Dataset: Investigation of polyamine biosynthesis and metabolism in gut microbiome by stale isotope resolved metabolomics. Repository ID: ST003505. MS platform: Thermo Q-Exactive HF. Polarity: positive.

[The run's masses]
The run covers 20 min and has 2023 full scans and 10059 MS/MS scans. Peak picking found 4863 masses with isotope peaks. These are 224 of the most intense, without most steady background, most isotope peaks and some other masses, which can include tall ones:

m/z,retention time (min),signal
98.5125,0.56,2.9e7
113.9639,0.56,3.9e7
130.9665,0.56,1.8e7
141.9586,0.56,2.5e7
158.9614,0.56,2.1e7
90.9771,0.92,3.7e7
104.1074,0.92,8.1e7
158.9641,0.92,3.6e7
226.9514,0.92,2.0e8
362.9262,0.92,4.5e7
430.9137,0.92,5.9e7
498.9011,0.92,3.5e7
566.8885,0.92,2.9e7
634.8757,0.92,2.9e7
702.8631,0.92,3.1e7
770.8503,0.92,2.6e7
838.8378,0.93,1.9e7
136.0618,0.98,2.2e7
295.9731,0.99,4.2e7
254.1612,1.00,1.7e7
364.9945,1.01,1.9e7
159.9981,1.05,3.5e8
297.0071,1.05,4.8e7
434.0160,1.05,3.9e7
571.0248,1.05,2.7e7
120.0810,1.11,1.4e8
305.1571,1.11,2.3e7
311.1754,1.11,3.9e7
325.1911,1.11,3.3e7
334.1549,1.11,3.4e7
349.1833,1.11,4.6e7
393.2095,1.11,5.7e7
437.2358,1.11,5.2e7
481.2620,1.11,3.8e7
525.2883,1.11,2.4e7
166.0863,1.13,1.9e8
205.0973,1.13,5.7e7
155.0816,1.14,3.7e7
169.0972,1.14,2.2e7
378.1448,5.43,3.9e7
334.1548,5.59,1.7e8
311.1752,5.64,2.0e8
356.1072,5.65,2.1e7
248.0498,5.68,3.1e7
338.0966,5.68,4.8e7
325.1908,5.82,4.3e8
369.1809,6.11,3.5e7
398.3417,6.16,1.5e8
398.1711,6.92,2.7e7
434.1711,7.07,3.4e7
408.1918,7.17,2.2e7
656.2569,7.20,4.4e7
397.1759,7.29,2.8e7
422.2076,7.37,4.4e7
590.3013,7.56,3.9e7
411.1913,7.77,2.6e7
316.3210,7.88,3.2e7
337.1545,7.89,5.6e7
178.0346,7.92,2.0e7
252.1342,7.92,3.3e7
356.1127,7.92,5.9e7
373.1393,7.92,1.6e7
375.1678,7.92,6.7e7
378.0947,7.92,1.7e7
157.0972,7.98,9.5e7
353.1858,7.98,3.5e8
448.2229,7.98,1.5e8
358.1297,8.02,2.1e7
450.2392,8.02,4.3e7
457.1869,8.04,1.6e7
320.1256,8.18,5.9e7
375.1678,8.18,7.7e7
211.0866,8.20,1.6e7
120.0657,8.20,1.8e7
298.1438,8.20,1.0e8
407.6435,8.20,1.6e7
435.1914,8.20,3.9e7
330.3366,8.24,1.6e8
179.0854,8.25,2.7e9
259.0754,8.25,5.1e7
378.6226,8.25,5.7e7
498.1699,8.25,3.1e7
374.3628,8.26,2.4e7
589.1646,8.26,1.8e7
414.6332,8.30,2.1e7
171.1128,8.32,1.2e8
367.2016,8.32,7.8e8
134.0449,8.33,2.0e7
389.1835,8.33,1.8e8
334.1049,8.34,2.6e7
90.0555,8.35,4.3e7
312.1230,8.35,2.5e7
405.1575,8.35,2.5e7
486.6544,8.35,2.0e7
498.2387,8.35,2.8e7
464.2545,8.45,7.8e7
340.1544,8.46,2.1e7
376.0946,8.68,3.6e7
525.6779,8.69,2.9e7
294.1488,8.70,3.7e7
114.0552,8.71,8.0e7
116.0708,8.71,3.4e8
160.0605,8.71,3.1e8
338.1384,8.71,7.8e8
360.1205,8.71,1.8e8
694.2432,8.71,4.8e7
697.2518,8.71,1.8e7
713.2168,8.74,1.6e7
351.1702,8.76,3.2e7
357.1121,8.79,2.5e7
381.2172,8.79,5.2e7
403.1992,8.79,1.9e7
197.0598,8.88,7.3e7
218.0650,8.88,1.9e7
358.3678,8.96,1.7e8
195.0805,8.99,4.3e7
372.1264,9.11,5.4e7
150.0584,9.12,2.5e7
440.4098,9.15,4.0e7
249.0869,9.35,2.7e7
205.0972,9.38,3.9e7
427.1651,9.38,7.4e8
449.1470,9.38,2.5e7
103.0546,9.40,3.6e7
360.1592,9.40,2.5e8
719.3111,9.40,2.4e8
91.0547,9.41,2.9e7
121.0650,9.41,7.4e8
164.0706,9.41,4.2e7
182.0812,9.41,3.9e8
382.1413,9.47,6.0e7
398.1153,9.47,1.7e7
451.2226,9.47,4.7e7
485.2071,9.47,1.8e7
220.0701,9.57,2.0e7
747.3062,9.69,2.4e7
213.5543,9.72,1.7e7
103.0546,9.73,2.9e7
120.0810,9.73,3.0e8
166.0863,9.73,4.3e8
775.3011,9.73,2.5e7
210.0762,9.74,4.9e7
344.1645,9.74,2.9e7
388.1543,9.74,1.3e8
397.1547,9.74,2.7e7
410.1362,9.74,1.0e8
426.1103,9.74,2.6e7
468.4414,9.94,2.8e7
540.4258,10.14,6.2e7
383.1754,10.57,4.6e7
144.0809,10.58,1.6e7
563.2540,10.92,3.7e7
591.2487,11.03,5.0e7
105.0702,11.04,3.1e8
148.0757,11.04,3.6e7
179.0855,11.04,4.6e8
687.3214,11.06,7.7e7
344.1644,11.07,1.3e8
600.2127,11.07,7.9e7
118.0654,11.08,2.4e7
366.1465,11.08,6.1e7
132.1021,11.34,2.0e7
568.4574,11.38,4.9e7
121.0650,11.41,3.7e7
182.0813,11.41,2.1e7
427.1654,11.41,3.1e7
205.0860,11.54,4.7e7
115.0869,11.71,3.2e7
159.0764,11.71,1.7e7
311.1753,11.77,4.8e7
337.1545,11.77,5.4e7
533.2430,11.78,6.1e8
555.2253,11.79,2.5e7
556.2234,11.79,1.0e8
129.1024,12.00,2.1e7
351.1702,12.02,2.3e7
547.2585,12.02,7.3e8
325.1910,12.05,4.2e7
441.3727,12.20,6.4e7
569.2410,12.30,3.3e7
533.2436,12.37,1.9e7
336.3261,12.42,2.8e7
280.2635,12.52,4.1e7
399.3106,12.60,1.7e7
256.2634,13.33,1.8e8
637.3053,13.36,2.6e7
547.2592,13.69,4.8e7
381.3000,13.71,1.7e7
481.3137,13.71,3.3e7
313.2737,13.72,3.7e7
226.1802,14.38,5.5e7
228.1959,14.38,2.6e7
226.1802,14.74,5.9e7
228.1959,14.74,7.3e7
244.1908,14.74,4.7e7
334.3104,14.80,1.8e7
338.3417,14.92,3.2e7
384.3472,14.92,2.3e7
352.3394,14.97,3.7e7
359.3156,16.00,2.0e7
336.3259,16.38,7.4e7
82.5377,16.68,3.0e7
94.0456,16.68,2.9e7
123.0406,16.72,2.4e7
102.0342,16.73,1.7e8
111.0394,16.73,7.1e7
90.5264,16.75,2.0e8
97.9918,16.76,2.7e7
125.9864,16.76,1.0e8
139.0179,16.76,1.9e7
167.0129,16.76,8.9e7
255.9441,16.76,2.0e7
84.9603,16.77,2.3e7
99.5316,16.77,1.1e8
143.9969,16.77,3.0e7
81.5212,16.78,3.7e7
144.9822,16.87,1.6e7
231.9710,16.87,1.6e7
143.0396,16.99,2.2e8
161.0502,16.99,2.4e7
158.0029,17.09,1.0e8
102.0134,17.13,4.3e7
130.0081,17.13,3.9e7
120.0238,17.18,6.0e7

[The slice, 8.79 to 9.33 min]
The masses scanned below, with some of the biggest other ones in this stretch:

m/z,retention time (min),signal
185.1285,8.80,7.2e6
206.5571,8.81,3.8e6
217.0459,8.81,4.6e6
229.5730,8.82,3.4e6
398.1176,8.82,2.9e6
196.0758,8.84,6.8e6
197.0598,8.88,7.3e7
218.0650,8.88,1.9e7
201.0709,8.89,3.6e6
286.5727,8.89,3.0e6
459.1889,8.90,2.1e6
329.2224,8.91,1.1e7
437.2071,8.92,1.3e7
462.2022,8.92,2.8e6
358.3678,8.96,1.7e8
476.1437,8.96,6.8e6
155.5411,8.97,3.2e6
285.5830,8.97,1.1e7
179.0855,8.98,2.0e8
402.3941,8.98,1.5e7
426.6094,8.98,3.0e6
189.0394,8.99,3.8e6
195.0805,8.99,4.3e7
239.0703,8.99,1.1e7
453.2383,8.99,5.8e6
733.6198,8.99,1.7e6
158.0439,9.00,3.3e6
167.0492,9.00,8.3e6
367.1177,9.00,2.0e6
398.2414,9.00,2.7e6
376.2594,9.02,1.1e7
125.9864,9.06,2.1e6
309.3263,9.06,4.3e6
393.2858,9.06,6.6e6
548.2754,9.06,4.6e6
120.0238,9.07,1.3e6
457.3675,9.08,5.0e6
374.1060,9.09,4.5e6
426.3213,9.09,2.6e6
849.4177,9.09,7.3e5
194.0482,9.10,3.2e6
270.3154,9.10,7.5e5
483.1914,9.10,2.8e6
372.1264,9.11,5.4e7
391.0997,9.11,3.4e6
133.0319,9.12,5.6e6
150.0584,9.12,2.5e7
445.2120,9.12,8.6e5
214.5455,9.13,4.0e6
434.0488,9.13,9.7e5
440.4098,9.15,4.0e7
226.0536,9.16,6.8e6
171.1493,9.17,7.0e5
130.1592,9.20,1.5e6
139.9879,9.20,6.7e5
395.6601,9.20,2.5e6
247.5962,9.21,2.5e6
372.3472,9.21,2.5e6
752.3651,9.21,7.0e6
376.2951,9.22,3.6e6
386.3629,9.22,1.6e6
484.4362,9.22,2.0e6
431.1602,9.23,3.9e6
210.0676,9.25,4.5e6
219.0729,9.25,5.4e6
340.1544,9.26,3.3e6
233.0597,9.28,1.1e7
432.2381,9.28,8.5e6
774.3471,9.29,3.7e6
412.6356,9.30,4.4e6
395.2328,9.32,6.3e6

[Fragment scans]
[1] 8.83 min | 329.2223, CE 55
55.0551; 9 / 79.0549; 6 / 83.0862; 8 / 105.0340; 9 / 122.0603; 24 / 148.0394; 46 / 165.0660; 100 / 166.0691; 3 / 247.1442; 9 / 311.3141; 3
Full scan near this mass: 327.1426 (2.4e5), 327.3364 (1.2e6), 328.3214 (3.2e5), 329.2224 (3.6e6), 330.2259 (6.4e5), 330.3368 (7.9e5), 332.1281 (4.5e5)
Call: C20H29N2O2+; most likely C20H28N2O2 as [M+H]+. No structure assigned. (p = 0.98). Likely class: Benzene and substituted derivatives.
Candidates for C20H28N2O2 [M+H]+, with the chance of each: 4-N,4-N-dicyclohexylbenzene-1,4-dicarboxamide, NC(=O)c1ccc(C(=O)N(C2CCCCC2)C2CCCCC2)cc1, p=9%; 3-N,3-N-dicyclohexylbenzene-1,3-dicarboxamide, NC(=O)c1cccc(C(=O)N(C2CCCCC2)C2CCCCC2)c1, p=9%; none of these, p=82%
Peak formulas, by exact mass: 247.1442: C14H19N2O2+ (C6H10 lost); 165.0660: C8H9N2O2+; 148.0394: C8H6NO2+; 122.0603: C7H8NO+; 105.0340: C7H5O+; 83.0862: C6H11+; 79.0549: C6H7+; 55.0551: C4H7+

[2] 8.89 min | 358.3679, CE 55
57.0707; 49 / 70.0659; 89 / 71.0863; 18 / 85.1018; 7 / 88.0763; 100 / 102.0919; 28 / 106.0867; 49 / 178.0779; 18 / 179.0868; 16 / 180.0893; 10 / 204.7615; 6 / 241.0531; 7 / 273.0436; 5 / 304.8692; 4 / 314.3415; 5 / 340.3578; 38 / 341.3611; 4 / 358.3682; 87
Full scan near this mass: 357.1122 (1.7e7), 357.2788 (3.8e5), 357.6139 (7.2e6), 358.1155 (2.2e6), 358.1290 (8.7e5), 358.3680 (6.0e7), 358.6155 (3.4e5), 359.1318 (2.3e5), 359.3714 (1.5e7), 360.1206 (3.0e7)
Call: Composition C22H48NO2+; not identified further. (p = 1.00).
Peak formulas, by exact mass: 358.3682: C22H48NO2+ precursor; 340.3578: C22H46NO+ (H2O lost); 85.1018: C6H13+; 71.0863: C5H11+; 57.0707: C4H9+

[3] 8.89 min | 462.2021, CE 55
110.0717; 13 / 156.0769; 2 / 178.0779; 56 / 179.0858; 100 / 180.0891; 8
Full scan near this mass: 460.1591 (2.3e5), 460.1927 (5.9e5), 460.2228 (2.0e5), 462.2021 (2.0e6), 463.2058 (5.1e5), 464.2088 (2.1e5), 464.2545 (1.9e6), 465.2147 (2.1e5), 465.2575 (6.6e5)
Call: Composition C26H28N3O5+; not identified further. This ion alone may not settle the call. (p = 0.97).
Peak formulas, by exact mass: 179.0858: C14H11+; 178.0779: C14H10+•; 110.0717: C5H8N3+

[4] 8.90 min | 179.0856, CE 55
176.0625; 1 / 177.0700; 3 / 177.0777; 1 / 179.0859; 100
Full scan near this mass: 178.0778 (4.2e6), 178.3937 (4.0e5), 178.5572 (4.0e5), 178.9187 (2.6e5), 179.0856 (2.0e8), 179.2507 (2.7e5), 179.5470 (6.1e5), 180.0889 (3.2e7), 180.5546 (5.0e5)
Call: Composition C14H11+; not identified further.

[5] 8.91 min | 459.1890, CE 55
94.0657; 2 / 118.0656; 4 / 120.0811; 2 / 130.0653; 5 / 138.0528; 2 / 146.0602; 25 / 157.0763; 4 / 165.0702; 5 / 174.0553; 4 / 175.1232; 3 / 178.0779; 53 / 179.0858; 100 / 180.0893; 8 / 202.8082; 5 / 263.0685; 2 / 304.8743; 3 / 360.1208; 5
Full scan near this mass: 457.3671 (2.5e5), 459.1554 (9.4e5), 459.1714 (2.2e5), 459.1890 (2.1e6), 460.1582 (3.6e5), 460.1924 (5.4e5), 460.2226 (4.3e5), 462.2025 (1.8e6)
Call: C25H28N2NaO5+; most likely C25H28N2O5 as [M+Na]+. No structure assigned. This ion alone may not settle the call. (p = 0.91).
Peak formulas, by exact mass: 179.0858: C14H11+; 178.0779: C14H10+•; 174.0553: C10H8NO2+; 165.0702: C13H9+; 157.0763: C10H9N2+; 146.0602: C9H8NO+; 130.0653: C9H8N+; 118.0656: C8H8N+

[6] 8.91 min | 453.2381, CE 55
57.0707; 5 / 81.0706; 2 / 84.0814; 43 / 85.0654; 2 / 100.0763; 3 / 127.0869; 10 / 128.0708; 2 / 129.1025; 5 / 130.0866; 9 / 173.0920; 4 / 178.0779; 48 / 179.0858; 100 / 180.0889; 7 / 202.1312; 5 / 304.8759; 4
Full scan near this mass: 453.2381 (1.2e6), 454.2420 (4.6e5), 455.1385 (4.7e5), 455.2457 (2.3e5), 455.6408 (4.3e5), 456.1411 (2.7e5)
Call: [M+H]+ of C26H32N2O5; a weak lead is CC(C)(C)C(=O)NCCCCC(NC(=O)OCC1c2ccccc2-c2ccccc21)C(=O)O or something close to it. (p = 0.50). Likely class: Fluorenes.
Peak formulas, by exact mass: 179.0858: C14H11+; 178.0779: C14H10+•; 130.0866: C6H12NO2+; 129.1025: C6H13N2O+; 127.0869: C6H11N2O+; 84.0814: C5H10N+; 57.0707: C4H9+

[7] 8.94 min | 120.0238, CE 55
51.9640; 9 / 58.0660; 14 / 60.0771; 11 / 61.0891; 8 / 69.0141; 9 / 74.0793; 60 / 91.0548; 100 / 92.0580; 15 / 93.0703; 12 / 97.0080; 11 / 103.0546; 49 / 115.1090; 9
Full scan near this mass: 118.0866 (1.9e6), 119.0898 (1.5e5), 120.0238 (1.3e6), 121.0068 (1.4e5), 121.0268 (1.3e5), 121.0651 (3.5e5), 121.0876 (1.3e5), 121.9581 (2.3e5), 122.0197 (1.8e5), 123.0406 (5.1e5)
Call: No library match. Formula: undetermined.

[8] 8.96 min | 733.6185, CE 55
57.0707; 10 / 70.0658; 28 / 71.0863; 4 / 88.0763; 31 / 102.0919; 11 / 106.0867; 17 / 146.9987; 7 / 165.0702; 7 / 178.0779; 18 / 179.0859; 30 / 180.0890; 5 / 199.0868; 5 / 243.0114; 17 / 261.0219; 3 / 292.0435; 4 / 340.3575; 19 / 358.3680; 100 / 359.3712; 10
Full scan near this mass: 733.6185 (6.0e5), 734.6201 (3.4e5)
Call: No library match. Formula: undetermined. Small ions: 106.0867 C4H12NO2+, 102.0919 C5H12NO+, 88.0763 C4H10NO+, 70.0658 C4H8N+.

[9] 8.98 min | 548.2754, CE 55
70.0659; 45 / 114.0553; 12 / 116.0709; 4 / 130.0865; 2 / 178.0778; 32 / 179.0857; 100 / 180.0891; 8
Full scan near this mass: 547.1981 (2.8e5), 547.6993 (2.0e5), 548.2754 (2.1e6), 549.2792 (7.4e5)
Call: Tentative composition C31H38N3O6+. (p = 0.79).
Peak formulas, by exact mass: 179.0857: C14H11+; 178.0778: C14H10+•; 116.0709: C5H10NO2+; 114.0553: C5H8NO2+; 70.0659: C4H8N+

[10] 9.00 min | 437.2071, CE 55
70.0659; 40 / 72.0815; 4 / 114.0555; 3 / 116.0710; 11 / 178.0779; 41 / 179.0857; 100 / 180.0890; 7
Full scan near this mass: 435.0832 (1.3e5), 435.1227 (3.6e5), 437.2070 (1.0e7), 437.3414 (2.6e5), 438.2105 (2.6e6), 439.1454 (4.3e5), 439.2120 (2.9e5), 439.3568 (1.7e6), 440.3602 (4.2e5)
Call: Comes out with scan 5, and the two masses fit one molecule, C25H28N2O5, as [M+Na]+ there and [M+H]+ here. The ion is then C25H29N2O5+.
Candidates for C25H28N2O5 [M+H]+, with the chance of each: CC(C)C(NC(=O)OCC1c2ccccc2-c2ccccc21)C(=O)N1CCCC1C(=O)O, p=33%; CC(C)C(NC(=O)C1CCCN1C(=O)OCC1c2ccccc2-c2ccccc21)C(=O)O, p=9%; none of these, p=58%
Peak formulas, by exact mass: 179.0857: C14H11+; 178.0779: C14H10+•; 116.0710: C5H10NO2+; 72.0815: C4H10N+; 70.0659: C4H8N+

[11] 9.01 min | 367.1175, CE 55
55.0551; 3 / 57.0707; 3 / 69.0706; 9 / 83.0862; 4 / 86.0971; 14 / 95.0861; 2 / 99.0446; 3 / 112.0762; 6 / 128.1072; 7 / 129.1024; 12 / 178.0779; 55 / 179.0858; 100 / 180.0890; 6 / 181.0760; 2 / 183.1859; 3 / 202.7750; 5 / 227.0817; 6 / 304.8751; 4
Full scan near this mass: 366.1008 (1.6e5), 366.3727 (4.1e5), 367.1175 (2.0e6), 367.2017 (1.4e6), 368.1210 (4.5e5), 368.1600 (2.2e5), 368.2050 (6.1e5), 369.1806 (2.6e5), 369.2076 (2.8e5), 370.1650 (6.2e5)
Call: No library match. Formula: undetermined. Small ions: 129.1024 C6H13N2O+, 128.1072 C7H14NO+, 112.0762 C6H10NO+, 86.0971 C5H12N+, 69.0706 C5H9+.

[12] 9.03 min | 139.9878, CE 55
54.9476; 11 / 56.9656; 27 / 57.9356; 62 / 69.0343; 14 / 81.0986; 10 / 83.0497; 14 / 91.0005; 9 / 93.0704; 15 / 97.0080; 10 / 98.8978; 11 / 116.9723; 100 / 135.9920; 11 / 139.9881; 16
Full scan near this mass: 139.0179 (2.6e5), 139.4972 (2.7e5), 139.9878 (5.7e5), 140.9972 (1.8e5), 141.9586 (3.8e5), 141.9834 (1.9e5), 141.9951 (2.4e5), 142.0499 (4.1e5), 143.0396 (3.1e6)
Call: Reads as inorganic or metal-containing ion. This scan alone may not settle the call. (p = 0.78)

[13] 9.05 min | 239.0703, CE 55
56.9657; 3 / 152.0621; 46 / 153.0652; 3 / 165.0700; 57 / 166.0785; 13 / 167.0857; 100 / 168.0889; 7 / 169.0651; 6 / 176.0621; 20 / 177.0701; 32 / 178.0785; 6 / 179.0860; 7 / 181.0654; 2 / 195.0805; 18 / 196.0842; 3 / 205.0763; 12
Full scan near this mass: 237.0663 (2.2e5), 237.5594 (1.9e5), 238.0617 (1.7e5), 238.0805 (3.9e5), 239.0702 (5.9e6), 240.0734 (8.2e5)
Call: C15H11O3+; most likely C15H10O3 as [M+H]+. No structure assigned. (p = 0.98).
Peak formulas, by exact mass: 195.0805: C14H11O+ (CO2 lost); 177.0701: C14H9+ (CH2O3 lost); 176.0621: C14H8+•; 169.0651: C12H9O+ (C3H2O2 lost); 167.0857: C13H11+ (C2O3 lost); 166.0785: C13H10+•; 165.0700: C13H9+ (C2H2O3 lost); 152.0621: C12H8+•

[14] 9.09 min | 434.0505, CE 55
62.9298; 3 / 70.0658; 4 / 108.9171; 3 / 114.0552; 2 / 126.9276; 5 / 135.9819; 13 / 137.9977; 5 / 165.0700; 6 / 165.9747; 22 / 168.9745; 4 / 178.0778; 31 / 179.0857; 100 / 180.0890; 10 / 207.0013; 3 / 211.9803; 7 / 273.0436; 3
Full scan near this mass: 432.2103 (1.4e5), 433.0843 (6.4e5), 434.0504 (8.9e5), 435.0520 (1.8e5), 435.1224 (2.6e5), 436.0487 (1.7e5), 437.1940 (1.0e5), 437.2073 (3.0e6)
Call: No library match. Formula: undetermined.

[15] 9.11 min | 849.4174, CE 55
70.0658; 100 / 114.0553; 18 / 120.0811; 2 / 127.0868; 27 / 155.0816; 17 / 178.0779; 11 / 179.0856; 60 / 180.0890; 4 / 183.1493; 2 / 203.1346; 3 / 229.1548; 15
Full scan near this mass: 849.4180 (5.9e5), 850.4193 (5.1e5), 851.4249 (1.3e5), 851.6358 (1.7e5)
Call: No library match. Formula: undetermined. Small ions: 127.0868 C6H11N2O+, 114.0553 C5H8NO2+, 70.0658 C4H8N+.

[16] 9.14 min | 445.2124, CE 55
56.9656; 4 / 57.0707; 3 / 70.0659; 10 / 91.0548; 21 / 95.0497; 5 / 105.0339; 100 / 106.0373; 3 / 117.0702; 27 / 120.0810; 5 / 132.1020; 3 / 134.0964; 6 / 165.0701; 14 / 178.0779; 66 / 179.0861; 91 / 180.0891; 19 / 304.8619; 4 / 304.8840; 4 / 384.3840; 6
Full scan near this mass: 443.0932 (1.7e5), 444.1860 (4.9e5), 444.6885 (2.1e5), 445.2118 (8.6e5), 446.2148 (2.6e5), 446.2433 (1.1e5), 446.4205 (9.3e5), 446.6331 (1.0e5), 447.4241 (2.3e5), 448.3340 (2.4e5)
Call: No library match. Formula candidates: C27H29N2O4+, score 0.79. If right, neutral C27H28N2O4, [M+H]+. If C27H29N2O4+: assigned product ions: 179.0861 C14H11+, 165.0701 C13H9+, 134.0964 C9H12N+, 120.0810 C8H10N+, 117.0702 C9H9+, 105.0339 C7H5O+, 95.0497 C6H7O+, 91.0548 C7H7+, 70.0659 C4H8N+.

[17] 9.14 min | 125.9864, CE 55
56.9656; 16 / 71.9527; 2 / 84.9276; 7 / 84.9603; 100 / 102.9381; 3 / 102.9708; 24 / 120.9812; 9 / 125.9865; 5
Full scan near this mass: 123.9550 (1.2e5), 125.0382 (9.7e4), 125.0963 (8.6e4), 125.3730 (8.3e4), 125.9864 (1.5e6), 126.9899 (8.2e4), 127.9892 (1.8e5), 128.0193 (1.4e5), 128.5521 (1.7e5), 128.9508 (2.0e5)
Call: Probably not a sample metabolite as such: calcium adduct ion, CaC3H4NO2+. (p = 0.65)

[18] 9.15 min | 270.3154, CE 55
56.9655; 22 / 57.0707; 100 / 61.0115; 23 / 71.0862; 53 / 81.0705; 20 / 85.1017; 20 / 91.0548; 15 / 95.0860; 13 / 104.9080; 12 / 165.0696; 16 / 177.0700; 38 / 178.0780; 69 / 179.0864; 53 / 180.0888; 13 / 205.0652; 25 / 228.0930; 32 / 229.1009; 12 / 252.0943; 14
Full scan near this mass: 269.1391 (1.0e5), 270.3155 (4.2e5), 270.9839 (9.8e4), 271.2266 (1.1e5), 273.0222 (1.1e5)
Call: C18H40N+; most likely C18H36 as [M+NH4]+. No structure assigned. Some main peaks are unassigned, so the spectrum may be mixed.

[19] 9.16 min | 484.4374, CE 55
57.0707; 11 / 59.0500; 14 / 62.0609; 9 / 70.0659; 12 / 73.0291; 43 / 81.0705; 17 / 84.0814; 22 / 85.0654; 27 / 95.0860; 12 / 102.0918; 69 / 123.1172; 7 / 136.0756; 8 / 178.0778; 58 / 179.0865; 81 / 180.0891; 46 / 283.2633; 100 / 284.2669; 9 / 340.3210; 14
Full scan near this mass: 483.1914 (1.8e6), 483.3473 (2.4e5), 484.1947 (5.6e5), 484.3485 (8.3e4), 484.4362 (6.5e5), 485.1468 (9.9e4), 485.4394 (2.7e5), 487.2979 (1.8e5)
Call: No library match. Formula: undetermined. Small ions: 123.1172 C9H15+, 102.0918 C5H12NO+, 95.0860 C7H11+, 85.0654 C5H9O+, 84.0814 C5H10N+, 81.0705 C6H9+, 73.0291 C3H5O2+. The spectrum may be mixed.

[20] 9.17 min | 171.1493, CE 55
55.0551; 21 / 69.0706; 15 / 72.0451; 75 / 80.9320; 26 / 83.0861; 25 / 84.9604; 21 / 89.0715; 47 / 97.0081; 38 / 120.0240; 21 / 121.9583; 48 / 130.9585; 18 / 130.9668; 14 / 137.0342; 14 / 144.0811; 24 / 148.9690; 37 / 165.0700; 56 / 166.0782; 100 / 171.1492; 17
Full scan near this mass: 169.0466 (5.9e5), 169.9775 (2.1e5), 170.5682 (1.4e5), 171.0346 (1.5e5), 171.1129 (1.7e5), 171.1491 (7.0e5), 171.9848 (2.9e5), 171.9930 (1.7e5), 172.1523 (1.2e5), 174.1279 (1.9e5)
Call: Tentative composition C9H19N2O+. Some main peaks are unassigned, so the spectrum may be mixed.

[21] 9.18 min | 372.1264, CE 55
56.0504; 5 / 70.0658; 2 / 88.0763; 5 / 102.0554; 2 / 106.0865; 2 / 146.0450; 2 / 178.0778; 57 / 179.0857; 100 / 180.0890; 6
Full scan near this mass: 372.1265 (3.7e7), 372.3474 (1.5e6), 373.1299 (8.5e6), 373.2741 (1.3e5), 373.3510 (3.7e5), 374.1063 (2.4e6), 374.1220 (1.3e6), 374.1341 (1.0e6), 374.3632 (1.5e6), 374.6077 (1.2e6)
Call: Composition C20H22NO4S+; not identified further. (p = 0.99).
Peak formulas, by exact mass: 179.0857: C14H11+; 178.0778: C14H10+•; 88.0763: C4H10NO+; 56.0504: C3H6N+

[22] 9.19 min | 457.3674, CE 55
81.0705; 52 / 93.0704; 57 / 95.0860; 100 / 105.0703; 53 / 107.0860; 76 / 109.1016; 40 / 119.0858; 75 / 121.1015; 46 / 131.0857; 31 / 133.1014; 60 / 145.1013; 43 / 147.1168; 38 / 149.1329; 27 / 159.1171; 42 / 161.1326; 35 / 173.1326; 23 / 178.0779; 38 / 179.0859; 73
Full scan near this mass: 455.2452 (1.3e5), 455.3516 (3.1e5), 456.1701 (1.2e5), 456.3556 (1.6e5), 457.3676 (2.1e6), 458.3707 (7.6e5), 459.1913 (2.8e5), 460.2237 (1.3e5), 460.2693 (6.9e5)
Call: Composition C30H49O3+; not identified further. (p = 1.00). Likely class: Prenol lipids.
Peak formulas, by exact mass: 179.0859: C14H11+; 178.0779: C14H10+•; 173.1326: C13H17+; 161.1326: C12H17+; 159.1171: C12H15+; 149.1329: C11H17+; 147.1168: C11H15+; 145.1013: C11H13+; 133.1014: C10H13+; 131.0857: C10H11+; 121.1015: C9H13+; 119.0858: C9H11+; 109.1016: C8H13+; 107.0860: C8H11+; 105.0703: C8H9+; 95.0860: C7H11+; 93.0704: C7H9+; 81.0705: C6H9+

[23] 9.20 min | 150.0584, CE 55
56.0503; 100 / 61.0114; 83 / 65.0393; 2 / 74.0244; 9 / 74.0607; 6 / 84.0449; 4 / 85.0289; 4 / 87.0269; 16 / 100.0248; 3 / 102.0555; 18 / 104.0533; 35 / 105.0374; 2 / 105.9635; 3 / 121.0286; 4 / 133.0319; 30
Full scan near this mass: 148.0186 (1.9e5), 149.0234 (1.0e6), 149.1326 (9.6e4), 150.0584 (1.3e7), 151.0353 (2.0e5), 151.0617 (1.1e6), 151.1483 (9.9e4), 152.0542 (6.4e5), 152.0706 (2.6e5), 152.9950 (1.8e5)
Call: [M+H]+ of C5H11NO2S, probably Methionine, CSCCC(N)C(=O)O. (p = 0.74). Likely class: Carboxylic acids and derivatives.
Candidates for C5H11NO2S [M+H]+, with the chance of each: Methionine, CSCCC(N)C(=O)O, p=74%; none of these, p=26%
Peak formulas, by exact mass: 133.0319: C5H9O2S+ (NH3 lost); 104.0533: C4H10NS+ (CH2O2 lost); 102.0555: C4H8NO2+ (CH4S lost); 87.0269: C4H7S+ (CH5NO2 lost); 85.0289: C4H5O2+; 74.0607: C3H8NO+ (C2H4OS lost); 74.0244: C2H4NO2+ (C3H8S lost); 61.0114: C2H5S+ (C3H7NO2 lost); 56.0503: C3H6N+ (C2H6O2S lost)

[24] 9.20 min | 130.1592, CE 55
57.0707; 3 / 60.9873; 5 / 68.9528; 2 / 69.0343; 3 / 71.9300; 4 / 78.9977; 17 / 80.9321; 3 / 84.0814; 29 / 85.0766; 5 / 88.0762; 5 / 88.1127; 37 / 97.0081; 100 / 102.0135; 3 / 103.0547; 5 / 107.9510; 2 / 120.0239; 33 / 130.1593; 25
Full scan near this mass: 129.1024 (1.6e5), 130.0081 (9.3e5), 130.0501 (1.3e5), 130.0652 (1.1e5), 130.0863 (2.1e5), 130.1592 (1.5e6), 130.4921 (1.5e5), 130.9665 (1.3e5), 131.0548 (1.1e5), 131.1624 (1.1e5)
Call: Composition C8H20N+; not identified further. Some main peaks are unassigned, so the spectrum may be mixed. The spectrum may be mixed.

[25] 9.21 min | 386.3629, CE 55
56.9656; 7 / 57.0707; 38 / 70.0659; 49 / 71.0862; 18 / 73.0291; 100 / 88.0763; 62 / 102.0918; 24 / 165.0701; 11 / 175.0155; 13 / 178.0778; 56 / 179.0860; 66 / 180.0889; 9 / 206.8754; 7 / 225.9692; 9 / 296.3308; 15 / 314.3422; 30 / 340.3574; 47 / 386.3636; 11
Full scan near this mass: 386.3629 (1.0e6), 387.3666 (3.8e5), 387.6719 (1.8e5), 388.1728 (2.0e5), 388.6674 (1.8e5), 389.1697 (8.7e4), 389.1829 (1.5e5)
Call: Composition C23H48NO3+; not identified further. (p = 0.97).
Peak formulas, by exact mass: 386.3636: C23H48NO3+ precursor; 314.3422: C20H44NO+ (C3H4O2 lost); 102.0918: C5H12NO+; 88.0763: C4H10NO+; 73.0291: C3H5O2+; 71.0862: C5H11+; 70.0659: C4H8N+; 57.0707: C4H9+

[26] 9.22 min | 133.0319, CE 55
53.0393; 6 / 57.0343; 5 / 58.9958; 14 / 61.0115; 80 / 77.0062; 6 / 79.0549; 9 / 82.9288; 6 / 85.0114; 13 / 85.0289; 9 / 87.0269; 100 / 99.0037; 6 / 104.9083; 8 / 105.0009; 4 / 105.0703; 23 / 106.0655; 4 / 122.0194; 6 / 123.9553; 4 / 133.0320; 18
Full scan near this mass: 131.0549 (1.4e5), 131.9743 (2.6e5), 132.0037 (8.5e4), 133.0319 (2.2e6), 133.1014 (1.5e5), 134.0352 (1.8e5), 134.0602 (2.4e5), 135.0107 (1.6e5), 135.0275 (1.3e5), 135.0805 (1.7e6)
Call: Comes out with scan 23, and together they fit one molecule, C5H11NO2S, as [M+H]+ there and [M+H-NH3]+ here. That would make the ion C5H9O2S+.
Candidates for C5H8O2S [M+H]+, with the chance of each: 3-methylsulfanyloxolan-2-one, CSC1CCOC1=O, p=42%; none of these, p=58%
Peak formulas, by exact mass: 133.0320: C5H9O2S+ precursor; 105.0009: C3H5O2S+ (C2H4 lost); 87.0269: C4H7S+ (CH2O2 lost); 85.0289: C4H5O2+ (CH4S lost); 85.0114: C4H5S+ (CH4O2 lost); 77.0062: C2H5OS+ (C3H4O lost); 61.0115: C2H5S+ (C3H4O2 lost); 58.9958: C2H3S+ (C3H6O2 lost); 57.0343: C3H5O+ (C2H4OS lost); 53.0393: C4H5+ (CH4O2S lost)

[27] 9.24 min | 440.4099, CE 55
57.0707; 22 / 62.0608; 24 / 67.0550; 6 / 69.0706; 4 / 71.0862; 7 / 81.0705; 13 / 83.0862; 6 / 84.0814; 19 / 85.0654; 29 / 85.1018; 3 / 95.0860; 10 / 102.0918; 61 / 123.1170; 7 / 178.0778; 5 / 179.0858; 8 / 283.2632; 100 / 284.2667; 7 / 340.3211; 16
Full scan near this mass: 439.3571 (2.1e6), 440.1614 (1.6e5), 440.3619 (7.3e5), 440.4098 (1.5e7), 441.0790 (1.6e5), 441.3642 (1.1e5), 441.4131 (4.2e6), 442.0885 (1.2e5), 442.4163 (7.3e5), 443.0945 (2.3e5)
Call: C27H54NO3+; most likely C27H53NO3 as [M+H]+. No structure assigned. (p = 0.74).
Peak formulas, by exact mass: 283.2632: C18H35O2+; 123.1170: C9H15+; 102.0918: C5H12NO+; 95.0860: C7H11+; 85.0654: C5H9O+; 84.0814: C5H10N+; 83.0862: C6H11+; 81.0705: C6H9+; 71.0862: C5H11+; 69.0706: C5H9+; 67.0550: C5H7+; 62.0608: C2H8NO+; 57.0707: C4H9+

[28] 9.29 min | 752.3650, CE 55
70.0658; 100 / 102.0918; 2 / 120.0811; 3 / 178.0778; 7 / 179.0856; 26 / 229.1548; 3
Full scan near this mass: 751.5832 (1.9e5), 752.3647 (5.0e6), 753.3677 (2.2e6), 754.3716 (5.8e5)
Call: Tentative composition C42H50N5O8+. This ion alone may not settle the call. (p = 0.79).
Peak formulas, by exact mass: 179.0856: C14H11+; 70.0658: C4H8N+

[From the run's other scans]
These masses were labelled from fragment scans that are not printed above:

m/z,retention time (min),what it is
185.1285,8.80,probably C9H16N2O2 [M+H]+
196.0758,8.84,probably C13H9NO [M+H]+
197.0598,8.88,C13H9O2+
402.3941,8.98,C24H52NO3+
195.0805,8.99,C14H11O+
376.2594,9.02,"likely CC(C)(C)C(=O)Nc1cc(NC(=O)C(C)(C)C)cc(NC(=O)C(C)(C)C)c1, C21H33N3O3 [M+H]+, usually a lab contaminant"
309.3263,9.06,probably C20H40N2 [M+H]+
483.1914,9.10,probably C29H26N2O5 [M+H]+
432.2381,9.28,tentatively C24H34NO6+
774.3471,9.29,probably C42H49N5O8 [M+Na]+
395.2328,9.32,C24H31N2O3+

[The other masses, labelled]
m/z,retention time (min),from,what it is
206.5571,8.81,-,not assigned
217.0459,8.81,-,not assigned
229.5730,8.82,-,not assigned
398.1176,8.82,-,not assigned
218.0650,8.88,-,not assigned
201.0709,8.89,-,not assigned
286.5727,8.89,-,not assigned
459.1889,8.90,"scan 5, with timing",probably [M+Na]+ of the molecule that gives 437.2071 (C25H28N2O5)
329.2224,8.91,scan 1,probably C20H28N2O2 [M+H]+
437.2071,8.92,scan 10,probably C25H28N2O5 [M+H]+
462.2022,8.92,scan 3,probably C26H28N3O5+
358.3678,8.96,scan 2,C22H48NO2+
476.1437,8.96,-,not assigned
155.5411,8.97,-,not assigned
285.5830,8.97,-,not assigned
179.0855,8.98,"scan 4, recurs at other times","probably C14H11+ (perhaps background, or a peak's tail)"
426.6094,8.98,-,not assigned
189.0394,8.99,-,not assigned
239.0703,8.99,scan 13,probably C15H10O3 [M+H]+
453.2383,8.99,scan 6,"tentatively CC(C)(C)C(=O)NCCCCC(NC(=O)OCC1c2ccccc2-c2ccccc21)C(=O)O or an isomer, C26H32N2O5 [M+H]+"
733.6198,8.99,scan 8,not assigned
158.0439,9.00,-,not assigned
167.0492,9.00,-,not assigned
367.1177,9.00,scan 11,not assigned
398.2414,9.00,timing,"probably [M+Na]+ of the molecule that gives 376.2594 (C21H33N3O3), usually a lab contaminant"
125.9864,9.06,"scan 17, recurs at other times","probably a calcium adduct ion (perhaps background, or a peak's tail)"
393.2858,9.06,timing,"probably [M+NH4]+ of the molecule that gives 376.2594 (C21H33N3O3), usually a lab contaminant"
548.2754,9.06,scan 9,tentatively C31H38N3O6+
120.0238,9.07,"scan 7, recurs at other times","not assigned (perhaps background, or a peak's tail)"
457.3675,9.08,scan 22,C30H49O3+
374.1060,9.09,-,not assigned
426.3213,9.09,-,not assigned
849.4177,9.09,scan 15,not assigned
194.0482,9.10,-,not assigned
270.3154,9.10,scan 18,probably C18H36 [M+NH4]+ (the spectrum may be mixed)
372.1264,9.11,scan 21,C20H22NO4S+
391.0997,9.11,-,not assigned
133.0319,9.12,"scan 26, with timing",probably [M+H-NH3]+ of the molecule that gives 150.0584 (likely Methionine)
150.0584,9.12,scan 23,"likely Methionine, C5H11NO2S [M+H]+"
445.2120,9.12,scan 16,not assigned
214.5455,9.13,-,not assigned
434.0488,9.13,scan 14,not assigned
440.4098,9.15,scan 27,probably C27H53NO3 [M+H]+
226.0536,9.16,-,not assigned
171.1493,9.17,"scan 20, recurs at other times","tentatively C9H19N2O+ (the spectrum may be mixed) (perhaps background, or a peak's tail)"
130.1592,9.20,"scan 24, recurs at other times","probably C8H20N+ (the spectrum may be mixed) (perhaps background, or a peak's tail)"
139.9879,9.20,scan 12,probably an inorganic or metal-containing ion
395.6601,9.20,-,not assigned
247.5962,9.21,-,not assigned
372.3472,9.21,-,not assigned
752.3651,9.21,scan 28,tentatively C42H50N5O8+
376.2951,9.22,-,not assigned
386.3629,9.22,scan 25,C23H48NO3+
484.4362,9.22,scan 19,not assigned
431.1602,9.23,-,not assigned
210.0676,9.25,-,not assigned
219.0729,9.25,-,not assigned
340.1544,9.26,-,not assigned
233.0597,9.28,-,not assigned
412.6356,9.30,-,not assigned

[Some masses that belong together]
- At 8.92 min, 2 masses probably come from one molecule, C25H28N2O5: 437.2071 [M+H]+ and 459.1889 [M+Na]+.
- At 9.02 min, 3 masses probably come from one molecule, likely CC(C)(C)C(=O)Nc1cc(NC(=O)C(C)(C)C)cc(NC(=O)C(C)(C)C)c1 (C21H33N3O3), usually a lab contaminant: 376.2594 [M+H]+, 398.2414 [M+Na]+ and 393.2858 [M+NH4]+.
- At 9.12 min, 2 masses probably come from one molecule, likely Methionine (C5H11NO2S): 150.0584 [M+H]+ and 133.0319 [M+H-NH3]+.